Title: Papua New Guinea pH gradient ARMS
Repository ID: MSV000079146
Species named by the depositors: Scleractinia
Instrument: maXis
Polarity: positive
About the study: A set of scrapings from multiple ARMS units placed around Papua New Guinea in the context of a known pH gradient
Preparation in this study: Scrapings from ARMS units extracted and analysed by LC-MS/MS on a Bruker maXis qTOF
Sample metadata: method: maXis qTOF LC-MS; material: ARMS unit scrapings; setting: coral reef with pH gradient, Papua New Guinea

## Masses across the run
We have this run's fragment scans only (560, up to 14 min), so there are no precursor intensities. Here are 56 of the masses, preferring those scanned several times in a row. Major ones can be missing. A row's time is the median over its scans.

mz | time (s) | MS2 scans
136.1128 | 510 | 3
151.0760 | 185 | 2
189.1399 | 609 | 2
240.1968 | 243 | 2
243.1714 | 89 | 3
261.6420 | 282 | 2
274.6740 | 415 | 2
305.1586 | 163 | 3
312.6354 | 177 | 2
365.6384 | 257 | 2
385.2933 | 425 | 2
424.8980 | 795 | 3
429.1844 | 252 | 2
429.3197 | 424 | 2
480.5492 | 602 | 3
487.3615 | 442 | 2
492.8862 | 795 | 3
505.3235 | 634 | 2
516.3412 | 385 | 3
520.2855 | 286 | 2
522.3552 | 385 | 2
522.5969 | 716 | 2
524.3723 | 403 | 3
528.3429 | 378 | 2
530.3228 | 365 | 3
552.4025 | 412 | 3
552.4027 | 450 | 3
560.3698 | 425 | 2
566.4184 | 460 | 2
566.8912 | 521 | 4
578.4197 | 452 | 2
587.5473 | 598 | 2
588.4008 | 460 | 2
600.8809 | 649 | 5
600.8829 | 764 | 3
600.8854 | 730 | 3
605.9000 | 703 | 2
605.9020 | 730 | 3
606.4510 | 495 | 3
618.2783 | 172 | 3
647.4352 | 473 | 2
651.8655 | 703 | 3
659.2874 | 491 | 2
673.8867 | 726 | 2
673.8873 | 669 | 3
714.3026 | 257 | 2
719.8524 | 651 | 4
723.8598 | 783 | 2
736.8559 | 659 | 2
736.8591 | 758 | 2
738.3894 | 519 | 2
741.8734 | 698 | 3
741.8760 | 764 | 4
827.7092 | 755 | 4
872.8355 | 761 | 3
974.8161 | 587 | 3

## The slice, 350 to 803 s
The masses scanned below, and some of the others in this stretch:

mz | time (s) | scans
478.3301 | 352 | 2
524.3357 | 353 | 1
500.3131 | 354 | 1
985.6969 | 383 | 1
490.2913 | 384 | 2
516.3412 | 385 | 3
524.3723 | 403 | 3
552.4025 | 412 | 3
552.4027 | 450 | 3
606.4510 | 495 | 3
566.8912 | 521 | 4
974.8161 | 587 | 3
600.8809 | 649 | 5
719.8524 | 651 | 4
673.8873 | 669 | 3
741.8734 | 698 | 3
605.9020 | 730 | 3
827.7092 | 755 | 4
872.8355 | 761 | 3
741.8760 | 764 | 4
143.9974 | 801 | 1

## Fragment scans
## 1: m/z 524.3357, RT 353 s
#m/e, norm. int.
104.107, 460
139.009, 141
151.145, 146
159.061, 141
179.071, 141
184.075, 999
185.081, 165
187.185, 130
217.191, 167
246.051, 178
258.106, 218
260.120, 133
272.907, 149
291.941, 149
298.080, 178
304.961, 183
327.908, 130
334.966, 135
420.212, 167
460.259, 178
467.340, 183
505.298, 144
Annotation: Ion formula probably C25H51NO8P+. Confidence 0.80. Likely class: Glycerophospholipids.
Peaks:
- 104.107 = C5H14NO+
- 179.071 = C10H11O3+
- 246.051 = C9H13NO5P+

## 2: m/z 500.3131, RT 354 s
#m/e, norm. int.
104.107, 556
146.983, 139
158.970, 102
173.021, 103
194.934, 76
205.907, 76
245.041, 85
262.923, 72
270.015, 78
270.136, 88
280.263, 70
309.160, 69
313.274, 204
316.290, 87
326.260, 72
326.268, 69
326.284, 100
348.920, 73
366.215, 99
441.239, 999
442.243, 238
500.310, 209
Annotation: Tentatively the lipid LPC O-16:2 (C24H48NO6P, [M+Na]+). This ion alone may not settle the call. Confidence 0.52.
Peaks:
- 104.107 = C5H14NO+
- 309.160 = C15H27NaO3P+ loss of C9H21NO3
- 313.274 = C19H37O3+ loss of C5H11NNaO3P
- 366.215 = C18H34NNaO3P+ loss of C6H14O3
- 441.239 = C21H39NaO6P+ loss of C3H9N
- 500.310 = precursor

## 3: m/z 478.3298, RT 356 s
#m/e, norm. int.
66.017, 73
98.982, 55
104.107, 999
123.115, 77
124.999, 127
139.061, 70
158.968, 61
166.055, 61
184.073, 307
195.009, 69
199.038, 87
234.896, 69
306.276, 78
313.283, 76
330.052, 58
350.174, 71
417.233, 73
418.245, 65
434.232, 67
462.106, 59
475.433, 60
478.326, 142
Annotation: Appears at about the same time as scan 2, and together they fit one molecule, C24H48NO6P, as [M+Na]+ there and [M+H]+ here. Tentatively the lipid LPC O-16:2 (C24H48NO6P, [M+H]+). Confidence 0.58.
Peaks:
- 98.982 = H4O4P+
- 104.107 = C5H14NO+
- 123.115 = C9H15+
- 124.999 = C2H6O4P+
- 306.276 = C20H36NO+
- 350.174 = C15H29NO6P+ loss of C9H20
- 478.326 = precursor

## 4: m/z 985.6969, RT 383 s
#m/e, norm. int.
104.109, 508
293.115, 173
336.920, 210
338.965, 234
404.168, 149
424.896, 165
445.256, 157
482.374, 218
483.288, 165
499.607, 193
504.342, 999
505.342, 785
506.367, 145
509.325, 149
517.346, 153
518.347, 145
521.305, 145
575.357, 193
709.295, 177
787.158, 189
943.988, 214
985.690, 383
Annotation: Tentatively the lipid LPC O-16:0 (C24H52NO6P, [2M+Na]+). This ion alone may not settle the call. Confidence 0.58.

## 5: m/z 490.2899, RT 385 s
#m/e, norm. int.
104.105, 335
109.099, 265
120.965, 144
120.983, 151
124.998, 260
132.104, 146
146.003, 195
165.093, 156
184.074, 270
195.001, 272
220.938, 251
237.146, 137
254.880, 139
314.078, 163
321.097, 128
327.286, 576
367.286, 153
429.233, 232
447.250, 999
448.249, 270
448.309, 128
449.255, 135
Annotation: Tentatively the lipid LPE 17:0 (C22H46NO7P, [M+Na]+). Confidence 0.58.
Peaks:
- 104.105 = C5H14NO+
- 195.001 = C3H9NaO6P+
- 327.286 = C20H39O3+ loss of C2H7NNaO4P
- 429.233 = C20H39NaO6P+ loss of C2H7NO
- 447.250 = C20H41NaO7P+ loss of C2H5N

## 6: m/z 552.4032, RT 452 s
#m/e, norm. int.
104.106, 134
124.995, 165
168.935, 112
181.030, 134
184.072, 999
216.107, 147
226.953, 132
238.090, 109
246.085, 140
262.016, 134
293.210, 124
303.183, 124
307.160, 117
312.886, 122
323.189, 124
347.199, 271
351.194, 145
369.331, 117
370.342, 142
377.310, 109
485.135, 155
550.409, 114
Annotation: Ion formula probably C28H59NO7P+. This scan alone may not settle the call.

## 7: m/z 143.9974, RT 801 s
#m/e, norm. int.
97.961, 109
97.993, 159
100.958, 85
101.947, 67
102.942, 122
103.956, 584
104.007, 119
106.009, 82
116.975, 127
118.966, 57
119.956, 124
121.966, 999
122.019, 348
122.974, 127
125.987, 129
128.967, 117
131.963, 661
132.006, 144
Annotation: Reads as inorganic or metal-containing ion. This scan alone may not settle the call. Confidence 0.55.

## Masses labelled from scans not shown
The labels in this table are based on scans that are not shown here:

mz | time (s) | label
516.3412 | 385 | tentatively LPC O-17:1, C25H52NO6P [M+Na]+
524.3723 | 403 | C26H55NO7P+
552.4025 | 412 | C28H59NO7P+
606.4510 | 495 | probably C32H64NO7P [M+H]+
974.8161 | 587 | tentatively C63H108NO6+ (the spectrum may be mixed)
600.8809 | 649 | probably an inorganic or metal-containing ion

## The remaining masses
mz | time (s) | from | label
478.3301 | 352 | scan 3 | tentatively LPC O-16:2, C24H48NO6P [M+H]+
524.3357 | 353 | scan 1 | tentatively C25H51NO8P+
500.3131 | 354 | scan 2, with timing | probably [M+Na]+ of the molecule that gives 478.3301 (tentatively LPC O-16:2)
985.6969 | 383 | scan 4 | tentatively LPC O-16:0, C24H52NO6P [2M+Na]+
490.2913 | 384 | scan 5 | tentatively LPE 17:0, C22H46NO7P [M+Na]+
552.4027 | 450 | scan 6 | tentatively C28H59NO7P+
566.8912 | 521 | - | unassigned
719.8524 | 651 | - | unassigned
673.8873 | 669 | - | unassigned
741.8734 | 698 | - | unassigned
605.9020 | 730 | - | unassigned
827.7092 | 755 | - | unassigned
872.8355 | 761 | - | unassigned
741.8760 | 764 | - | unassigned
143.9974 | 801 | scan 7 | probably an inorganic or metal-containing ion

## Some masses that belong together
- At 352 s, 2 masses probably come from one molecule, tentatively LPC O-16:2 (C24H48NO6P): 478.3301 [M+H]+ and 500.3131 [M+Na]+.